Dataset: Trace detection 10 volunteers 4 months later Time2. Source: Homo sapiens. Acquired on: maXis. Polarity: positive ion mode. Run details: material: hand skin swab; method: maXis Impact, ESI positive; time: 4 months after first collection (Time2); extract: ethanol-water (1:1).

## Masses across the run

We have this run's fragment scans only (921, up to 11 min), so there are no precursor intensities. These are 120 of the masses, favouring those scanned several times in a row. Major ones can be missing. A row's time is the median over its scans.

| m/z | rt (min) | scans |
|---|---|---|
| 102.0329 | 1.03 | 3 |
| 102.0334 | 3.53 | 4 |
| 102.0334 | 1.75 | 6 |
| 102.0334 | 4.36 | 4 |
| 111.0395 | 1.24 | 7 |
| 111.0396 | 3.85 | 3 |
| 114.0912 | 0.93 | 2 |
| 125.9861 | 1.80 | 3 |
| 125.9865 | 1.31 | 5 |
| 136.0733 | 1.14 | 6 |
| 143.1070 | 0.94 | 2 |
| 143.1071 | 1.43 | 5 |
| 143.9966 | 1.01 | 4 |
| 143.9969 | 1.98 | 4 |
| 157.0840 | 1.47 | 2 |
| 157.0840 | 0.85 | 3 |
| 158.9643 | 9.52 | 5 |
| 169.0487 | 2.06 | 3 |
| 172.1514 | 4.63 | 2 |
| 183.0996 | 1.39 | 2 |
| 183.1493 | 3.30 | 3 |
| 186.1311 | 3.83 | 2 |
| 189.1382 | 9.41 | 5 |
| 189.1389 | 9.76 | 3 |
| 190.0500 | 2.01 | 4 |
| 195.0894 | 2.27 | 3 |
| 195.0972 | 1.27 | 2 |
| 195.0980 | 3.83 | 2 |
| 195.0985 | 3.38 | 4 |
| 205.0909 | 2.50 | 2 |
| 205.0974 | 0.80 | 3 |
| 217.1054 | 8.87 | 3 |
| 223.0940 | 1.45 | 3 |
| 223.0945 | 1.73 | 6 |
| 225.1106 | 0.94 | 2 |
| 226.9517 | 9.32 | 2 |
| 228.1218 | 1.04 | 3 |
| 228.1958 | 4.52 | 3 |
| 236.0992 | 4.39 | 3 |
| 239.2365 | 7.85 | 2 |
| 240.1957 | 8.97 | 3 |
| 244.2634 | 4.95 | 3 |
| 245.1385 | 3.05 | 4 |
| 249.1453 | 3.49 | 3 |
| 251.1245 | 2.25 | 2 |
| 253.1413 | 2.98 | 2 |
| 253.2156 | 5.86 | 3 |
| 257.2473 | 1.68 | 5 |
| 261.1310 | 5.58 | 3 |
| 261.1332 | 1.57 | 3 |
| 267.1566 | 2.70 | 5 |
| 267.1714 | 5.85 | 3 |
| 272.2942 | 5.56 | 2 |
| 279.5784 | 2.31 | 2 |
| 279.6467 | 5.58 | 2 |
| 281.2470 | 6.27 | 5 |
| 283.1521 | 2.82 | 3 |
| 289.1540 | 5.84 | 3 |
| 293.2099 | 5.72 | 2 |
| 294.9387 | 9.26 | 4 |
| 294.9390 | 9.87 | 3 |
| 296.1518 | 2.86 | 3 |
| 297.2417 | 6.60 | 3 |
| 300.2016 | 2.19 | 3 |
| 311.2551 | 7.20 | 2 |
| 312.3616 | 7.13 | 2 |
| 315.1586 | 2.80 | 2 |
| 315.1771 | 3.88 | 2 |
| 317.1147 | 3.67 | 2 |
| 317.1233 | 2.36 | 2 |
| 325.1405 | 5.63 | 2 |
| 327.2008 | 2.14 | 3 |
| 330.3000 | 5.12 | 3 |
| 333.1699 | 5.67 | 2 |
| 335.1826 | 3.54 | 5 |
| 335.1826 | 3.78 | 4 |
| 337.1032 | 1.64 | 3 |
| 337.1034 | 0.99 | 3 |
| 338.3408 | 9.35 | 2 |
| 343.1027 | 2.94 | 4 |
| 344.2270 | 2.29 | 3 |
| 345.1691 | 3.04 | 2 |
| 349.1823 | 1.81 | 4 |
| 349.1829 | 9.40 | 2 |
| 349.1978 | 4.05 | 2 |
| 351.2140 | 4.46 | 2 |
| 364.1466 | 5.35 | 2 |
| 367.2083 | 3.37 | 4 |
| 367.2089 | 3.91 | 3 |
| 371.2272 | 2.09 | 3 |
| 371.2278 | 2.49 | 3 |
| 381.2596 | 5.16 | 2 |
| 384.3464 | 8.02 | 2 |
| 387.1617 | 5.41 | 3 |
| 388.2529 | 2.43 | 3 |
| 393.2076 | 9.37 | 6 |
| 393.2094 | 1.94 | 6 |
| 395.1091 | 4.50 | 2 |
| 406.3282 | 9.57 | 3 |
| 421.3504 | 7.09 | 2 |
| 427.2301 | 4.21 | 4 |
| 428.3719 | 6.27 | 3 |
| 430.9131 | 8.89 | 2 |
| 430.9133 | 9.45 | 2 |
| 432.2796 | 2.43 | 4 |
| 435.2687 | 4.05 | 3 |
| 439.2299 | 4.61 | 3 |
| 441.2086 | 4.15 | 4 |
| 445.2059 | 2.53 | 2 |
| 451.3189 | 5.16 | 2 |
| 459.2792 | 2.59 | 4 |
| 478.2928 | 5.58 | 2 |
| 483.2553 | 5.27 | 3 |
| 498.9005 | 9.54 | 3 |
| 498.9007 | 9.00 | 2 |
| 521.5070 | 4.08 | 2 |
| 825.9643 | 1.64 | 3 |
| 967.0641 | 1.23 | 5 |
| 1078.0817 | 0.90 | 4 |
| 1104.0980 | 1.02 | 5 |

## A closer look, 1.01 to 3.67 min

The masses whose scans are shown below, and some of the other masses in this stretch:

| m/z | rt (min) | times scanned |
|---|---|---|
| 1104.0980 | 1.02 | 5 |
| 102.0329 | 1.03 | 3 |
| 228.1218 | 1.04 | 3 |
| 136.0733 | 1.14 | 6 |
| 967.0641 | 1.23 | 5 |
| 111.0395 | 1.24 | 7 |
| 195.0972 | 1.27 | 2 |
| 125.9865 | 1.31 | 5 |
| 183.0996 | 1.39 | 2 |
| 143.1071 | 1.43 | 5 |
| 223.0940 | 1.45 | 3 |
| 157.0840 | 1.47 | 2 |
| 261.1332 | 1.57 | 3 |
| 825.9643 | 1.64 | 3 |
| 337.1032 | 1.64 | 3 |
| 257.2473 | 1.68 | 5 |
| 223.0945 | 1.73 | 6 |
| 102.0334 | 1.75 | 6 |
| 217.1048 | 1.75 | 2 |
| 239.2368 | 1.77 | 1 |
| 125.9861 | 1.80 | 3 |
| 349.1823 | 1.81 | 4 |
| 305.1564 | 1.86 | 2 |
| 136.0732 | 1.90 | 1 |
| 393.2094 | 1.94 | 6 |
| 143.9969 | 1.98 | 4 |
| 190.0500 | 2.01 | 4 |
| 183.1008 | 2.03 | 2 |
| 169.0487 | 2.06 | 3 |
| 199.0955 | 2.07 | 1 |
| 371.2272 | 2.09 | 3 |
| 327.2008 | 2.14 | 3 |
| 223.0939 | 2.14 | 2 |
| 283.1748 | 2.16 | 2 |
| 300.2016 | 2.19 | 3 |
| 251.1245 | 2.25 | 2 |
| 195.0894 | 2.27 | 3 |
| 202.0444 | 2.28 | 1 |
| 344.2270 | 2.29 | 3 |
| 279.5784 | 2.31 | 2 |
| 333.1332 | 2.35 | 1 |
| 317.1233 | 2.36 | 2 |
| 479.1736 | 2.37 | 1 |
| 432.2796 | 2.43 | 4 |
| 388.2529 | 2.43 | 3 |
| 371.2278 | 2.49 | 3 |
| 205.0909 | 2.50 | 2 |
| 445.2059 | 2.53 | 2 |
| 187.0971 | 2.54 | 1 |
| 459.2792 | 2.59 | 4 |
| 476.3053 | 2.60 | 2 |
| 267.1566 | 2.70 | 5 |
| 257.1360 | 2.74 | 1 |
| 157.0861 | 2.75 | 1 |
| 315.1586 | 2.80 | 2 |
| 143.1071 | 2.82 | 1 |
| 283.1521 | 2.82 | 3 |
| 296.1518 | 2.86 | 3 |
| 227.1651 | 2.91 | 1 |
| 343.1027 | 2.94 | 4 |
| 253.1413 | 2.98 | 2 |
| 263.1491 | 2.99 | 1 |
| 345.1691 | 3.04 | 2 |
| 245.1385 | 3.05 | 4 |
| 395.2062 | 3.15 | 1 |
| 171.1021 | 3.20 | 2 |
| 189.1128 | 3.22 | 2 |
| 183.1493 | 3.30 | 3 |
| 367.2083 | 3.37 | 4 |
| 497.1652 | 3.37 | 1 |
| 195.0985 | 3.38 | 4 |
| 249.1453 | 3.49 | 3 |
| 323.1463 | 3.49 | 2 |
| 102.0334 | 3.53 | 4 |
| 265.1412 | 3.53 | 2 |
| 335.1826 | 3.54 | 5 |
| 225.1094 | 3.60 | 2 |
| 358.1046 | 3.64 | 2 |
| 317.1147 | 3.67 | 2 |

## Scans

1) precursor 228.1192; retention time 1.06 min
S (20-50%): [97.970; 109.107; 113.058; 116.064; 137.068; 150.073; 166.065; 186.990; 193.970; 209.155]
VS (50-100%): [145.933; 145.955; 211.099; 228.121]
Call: Tentative composition C9H19NNaO4+. This ion alone may not settle the call. Some main peaks are unassigned, so the spectrum may be mixed.

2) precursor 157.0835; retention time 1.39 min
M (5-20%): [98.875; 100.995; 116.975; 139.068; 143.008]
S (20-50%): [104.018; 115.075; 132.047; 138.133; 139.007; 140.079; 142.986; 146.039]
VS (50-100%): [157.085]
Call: Tentative composition C8H13O3+. This scan alone may not settle the call. Some main peaks are unassigned, so the spectrum may be mixed.

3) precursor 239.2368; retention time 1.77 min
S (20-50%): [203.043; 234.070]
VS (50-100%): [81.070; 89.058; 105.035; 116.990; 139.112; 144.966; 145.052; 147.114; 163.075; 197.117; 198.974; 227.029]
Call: Tentative composition C16H31O+. Some main peaks are unassigned, so the spectrum may be mixed.

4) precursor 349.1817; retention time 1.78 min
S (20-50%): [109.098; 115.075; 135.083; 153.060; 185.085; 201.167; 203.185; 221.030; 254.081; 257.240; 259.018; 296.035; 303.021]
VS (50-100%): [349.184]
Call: Tentative composition C14H30NaO8+. This ion alone may not settle the call. Some main peaks are unassigned, so the spectrum may be mixed.

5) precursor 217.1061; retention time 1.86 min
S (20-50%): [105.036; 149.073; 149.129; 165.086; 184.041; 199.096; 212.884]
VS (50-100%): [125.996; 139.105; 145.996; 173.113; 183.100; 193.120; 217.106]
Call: Tentative composition C10H17O5+. This ion alone may not settle the call. Some main peaks are unassigned, so the spectrum may be mixed.

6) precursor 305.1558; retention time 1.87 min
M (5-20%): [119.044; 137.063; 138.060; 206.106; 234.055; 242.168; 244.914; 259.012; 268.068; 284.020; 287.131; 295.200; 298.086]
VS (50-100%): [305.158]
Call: Tentative composition C12H26NaO7+. This ion alone may not settle the call.

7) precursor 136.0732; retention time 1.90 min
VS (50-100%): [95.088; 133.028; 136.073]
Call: Tentative composition C6H11NNaO+. This ion alone may not settle the call.

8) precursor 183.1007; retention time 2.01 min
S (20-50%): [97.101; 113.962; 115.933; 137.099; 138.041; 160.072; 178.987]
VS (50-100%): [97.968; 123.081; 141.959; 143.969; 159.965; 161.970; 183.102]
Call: Tentative composition C10H15O3+. This scan alone may not settle the call. Some main peaks are unassigned, so the spectrum may be mixed.

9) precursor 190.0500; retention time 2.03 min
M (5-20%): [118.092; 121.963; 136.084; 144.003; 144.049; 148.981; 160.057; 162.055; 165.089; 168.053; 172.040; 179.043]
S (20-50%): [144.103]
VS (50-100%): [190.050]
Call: Tentative composition C10H8NO3+.

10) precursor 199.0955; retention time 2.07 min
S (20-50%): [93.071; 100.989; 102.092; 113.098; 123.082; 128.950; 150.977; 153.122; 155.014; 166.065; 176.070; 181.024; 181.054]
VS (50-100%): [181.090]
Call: Tentative composition C10H15O4+. This scan alone may not settle the call. Some main peaks are unassigned, so the spectrum may be mixed.

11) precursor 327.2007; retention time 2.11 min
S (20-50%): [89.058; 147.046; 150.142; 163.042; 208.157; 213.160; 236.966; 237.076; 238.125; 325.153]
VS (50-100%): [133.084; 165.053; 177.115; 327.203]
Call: Tentatively heptaethylene glycol, OCCOCCOCCOCCOCCOCCOCCO (C14H30O8, [M+H]+). Some main peaks are unassigned, so the spectrum may be mixed.

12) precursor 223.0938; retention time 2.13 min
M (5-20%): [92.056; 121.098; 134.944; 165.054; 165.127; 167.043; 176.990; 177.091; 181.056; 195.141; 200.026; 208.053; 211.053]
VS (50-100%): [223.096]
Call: Tentative composition C10H16NaO4+. This ion alone may not settle the call.

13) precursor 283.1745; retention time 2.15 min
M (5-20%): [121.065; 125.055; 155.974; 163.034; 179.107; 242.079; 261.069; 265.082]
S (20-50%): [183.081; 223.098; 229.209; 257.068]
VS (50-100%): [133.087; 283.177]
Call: Ion formula C12H27O7+; adduct and structure open. This scan alone may not settle the call. Some main peaks are unassigned, so the spectrum may be mixed.

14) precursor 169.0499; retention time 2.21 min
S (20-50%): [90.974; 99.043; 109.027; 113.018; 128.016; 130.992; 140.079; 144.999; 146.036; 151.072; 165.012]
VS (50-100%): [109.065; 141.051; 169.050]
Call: Tentative composition C8H9O4+. Possibly formed in the source. Some main peaks are unassigned, so the spectrum may be mixed.

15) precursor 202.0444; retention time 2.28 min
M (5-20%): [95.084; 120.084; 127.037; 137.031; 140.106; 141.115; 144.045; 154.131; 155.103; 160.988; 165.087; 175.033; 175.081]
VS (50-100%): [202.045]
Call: Tentatively Thiabendazole, c1ccc2[nH]c(-c3cscn3)nc2c1 (C10H7N3S, [M+H]+).

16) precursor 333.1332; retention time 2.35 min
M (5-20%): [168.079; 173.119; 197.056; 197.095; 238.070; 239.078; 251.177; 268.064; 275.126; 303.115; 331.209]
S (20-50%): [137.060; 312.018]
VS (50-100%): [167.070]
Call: Tentative composition C18H21O6+. Some main peaks are unassigned, so the spectrum may be mixed.

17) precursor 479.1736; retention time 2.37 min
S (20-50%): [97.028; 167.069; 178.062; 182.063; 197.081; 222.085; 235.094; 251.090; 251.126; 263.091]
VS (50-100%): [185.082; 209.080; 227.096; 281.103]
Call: [M+H]+ of C20H30O13; a weak lead is Kelampayoside A, COc1cc(OC2OC(COC3OCC(O)(CO)C3O)C(O)C(O)C2O)cc(OC)c1OC or something close to it.
Chance of each structure for C20H30O13 [M+H]+:
  13% Kelampayoside A, COc1cc(OC2OC(COC3OCC(O)(CO)C3O)C(O)C(O)C2O)cc(OC)c1OC
  6% COc1cc(OC2OC(COC3OCC(O)C(O)C3O)C(O)C(O)C2O)cc(OC)c1OC
  81% other
Peak formulas, by exact mass:
  m/z 97.028 C5H5O2+
  m/z 167.069 C9H11O3+
  m/z 185.082 C9H13O4+
  m/z 197.081 C10H13O4+
  m/z 209.080 C11H13O4+
  m/z 235.094 C13H15O4+
  m/z 251.090 C13H15O5+
  m/z 251.126 C14H19O4+
  m/z 263.091 C14H15O5+
  m/z 281.103 C14H17O6+

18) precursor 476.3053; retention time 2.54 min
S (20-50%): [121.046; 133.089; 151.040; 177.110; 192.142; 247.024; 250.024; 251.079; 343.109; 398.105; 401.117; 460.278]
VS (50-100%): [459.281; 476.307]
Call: Tentative composition C20H46NO11+. This scan alone may not settle the call.
Peak formulas, by exact mass:
  m/z 151.040 C8H7O3+
  m/z 177.110 C8H17O4+
  m/z 459.281 C20H43O11+ loss of NH3
  m/z 460.278 C19H42NO11+ loss of CH4
  m/z 476.307 precursor

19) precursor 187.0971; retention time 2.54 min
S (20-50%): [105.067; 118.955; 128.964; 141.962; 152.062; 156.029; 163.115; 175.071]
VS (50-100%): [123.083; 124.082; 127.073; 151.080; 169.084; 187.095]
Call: Tentative composition C9H15O4+. This scan alone may not settle the call. Some main peaks are unassigned, so the spectrum may be mixed.

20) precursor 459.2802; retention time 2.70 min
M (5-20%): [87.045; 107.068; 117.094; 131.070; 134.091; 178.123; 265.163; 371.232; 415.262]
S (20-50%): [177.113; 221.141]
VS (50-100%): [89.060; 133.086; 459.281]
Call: Likely decaethylene glycol, OCCOCCOCCOCCOCCOCCOCCOCCOCCOCCO (C20H42O11, [M+H]+). Likely class: Organooxygen compounds.
Chance of each structure for C20H42O11 [M+H]+:
  85% decaethylene glycol, OCCOCCOCCOCCOCCOCCOCCOCCOCCOCCO
  15% other
Peak formulas, by exact mass:
  m/z 87.045 C4H7O2+
  m/z 89.060 C4H9O2+
  m/z 107.068 C4H11O3+
  m/z 131.070 C6H11O3+
  m/z 133.086 C6H13O3+
  m/z 177.113 C8H17O4+
  m/z 265.163 C12H25O6+

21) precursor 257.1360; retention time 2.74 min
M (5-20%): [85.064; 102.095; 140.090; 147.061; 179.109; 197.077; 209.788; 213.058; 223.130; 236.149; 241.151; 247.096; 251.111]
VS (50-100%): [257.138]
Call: Tentative composition C13H21O5+. Possibly formed in the source.

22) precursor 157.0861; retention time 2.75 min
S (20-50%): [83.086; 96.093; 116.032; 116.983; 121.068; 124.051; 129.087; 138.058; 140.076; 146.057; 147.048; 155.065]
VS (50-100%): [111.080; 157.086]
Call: Tentative composition C8H13O3+.

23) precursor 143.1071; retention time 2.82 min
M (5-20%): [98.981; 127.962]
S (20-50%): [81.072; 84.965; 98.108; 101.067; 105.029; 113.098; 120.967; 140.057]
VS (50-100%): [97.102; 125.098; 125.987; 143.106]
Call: Tentative composition C8H15O2+.

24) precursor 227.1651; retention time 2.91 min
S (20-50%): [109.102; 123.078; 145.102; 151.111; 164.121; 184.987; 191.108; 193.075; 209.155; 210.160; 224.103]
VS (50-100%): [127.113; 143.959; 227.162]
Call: Tentative composition C13H23O3+. Some main peaks are unassigned, so the spectrum may be mixed.

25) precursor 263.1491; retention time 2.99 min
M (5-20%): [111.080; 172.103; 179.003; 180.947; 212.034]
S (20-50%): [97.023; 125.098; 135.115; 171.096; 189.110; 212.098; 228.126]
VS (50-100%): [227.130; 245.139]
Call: Tentative composition C12H23O6+. Some main peaks are unassigned, so the spectrum may be mixed.

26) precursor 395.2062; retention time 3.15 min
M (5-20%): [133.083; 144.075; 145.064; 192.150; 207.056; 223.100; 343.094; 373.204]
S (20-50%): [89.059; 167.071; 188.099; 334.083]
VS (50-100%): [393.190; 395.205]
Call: Tentative composition C19H32NaO7+. This ion alone may not settle the call.

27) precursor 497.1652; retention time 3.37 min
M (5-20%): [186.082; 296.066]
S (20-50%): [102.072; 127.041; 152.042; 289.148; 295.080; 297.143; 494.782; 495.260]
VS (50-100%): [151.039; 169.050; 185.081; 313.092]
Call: Tentative composition C23H29O12+.

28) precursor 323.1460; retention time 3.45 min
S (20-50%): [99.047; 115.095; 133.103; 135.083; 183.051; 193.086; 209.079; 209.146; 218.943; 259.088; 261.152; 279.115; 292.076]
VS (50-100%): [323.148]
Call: Tentative composition C15H24NaO6+. The call may need more than this one scan. Some main peaks are unassigned, so the spectrum may be mixed.

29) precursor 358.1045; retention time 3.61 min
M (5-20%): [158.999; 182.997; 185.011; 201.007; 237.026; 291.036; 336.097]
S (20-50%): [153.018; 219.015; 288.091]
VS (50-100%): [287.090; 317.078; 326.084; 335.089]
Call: Likely metal adduct ion.

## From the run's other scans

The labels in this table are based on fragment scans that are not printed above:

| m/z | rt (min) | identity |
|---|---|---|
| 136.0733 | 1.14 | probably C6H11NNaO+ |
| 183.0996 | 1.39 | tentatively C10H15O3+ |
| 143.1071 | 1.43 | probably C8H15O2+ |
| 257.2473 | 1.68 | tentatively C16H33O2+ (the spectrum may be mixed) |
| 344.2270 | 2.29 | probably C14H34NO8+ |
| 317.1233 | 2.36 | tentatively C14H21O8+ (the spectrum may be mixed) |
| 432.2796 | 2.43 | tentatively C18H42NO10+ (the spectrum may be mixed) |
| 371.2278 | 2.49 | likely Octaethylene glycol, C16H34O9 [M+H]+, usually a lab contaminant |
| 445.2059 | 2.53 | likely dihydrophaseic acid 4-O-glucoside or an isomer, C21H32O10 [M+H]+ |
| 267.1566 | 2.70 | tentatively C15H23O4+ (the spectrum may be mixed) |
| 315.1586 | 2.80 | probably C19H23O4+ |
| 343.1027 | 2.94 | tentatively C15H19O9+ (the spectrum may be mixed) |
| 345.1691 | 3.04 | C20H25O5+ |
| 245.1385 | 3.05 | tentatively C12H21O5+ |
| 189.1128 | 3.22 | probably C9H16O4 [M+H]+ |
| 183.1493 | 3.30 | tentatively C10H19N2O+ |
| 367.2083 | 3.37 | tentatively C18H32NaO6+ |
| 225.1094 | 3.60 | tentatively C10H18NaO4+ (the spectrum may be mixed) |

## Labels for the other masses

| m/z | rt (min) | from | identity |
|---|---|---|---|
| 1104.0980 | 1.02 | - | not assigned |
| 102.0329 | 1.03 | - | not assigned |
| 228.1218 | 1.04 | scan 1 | tentatively C9H19NNaO4+ (the spectrum may be mixed) |
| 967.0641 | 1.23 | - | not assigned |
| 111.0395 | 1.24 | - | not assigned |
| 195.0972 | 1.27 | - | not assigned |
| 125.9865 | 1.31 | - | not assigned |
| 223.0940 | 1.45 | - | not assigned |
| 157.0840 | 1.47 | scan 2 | tentatively C8H13O3+ (the spectrum may be mixed) |
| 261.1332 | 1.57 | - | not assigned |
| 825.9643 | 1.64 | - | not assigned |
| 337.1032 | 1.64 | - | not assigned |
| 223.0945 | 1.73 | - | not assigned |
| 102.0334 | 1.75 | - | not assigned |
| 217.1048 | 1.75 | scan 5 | tentatively C10H17O5+ (the spectrum may be mixed) |
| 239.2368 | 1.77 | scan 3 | tentatively C16H31O+ (the spectrum may be mixed) |
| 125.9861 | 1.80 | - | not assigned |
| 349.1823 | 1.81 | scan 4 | tentatively C14H30NaO8+ (the spectrum may be mixed) |
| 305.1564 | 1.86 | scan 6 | tentatively C12H26NaO7+ |
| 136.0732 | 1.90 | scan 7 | tentatively C6H11NNaO+ |
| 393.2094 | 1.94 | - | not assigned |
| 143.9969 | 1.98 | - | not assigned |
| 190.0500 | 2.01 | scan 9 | tentatively C10H8NO3+ |
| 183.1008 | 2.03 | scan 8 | tentatively C10H15O3+ (the spectrum may be mixed) |
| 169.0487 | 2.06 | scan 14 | tentatively C8H9O4+ (the spectrum may be mixed) |
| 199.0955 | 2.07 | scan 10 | tentatively C10H15O4+ (the spectrum may be mixed) |
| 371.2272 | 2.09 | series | probably an ethoxylated polymer, in a series 44.026 Da apart in neutral mass |
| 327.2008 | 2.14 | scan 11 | tentatively heptaethylene glycol, C14H30O8 [M+H]+ (the spectrum may be mixed), usually a lab contaminant |
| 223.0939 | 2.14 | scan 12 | tentatively C10H16NaO4+ |
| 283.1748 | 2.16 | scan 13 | probably C12H27O7+ (the spectrum may be mixed), in a PEG-type series, so probably a contaminant |
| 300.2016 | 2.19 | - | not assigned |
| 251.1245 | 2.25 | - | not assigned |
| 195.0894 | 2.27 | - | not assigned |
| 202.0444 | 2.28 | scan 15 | tentatively Thiabendazole, C10H7N3S [M+H]+ |
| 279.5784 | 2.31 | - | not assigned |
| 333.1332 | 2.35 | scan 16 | tentatively C18H21O6+ (the spectrum may be mixed) |
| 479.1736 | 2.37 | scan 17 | tentatively Kelampayoside A or an isomer, C20H30O13 [M+H]+ |
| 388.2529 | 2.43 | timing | probably [M+NH4]+ of the molecule that gives 371.2278 (likely Octaethylene glycol), usually a lab contaminant |
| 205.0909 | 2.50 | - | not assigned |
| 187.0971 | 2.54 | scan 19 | tentatively C9H15O4+ (the spectrum may be mixed) |
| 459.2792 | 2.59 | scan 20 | likely decaethylene glycol, C20H42O11 [M+H]+, usually a lab contaminant |
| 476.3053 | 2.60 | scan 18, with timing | probably [M+NH4]+ of the molecule that gives 459.2792 (likely decaethylene glycol), usually a lab contaminant |
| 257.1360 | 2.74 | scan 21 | tentatively C13H21O5+ |
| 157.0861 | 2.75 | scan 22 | tentatively C8H13O3+ |
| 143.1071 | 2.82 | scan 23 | tentatively C8H15O2+ |
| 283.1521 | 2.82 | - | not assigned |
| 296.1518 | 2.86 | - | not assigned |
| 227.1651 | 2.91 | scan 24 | tentatively C13H23O3+ (the spectrum may be mixed) |
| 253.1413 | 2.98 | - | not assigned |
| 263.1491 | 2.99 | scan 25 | tentatively C12H23O6+ (the spectrum may be mixed) |
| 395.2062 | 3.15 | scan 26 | tentatively C19H32NaO7+ |
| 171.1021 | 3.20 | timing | probably [M+H-H2O]+ of the molecule that gives 189.1128 (C9H16O4) |
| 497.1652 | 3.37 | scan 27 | tentatively C23H29O12+ |
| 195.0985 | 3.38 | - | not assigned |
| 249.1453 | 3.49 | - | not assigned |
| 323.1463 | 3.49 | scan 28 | tentatively C15H24NaO6+ (the spectrum may be mixed) |
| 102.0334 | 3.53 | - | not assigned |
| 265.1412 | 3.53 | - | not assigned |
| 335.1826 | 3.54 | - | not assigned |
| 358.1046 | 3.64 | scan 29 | probably a metal adduct ion |
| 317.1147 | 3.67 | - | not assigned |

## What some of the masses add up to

- At 2.49 min, 2 masses probably come from one molecule, likely Octaethylene glycol (C16H34O9), usually a lab contaminant: 371.2278 [M+H]+ and 388.2529 [M+NH4]+.
- At 2.59 min, 2 masses probably come from one molecule, likely decaethylene glycol (C20H42O11), usually a lab contaminant: 459.2792 [M+H]+ and 476.3053 [M+NH4]+.
- At 3.22 min, 2 masses probably come from one molecule, C9H16O4: 189.1128 [M+H]+ and 171.1021 [M+H-H2O]+.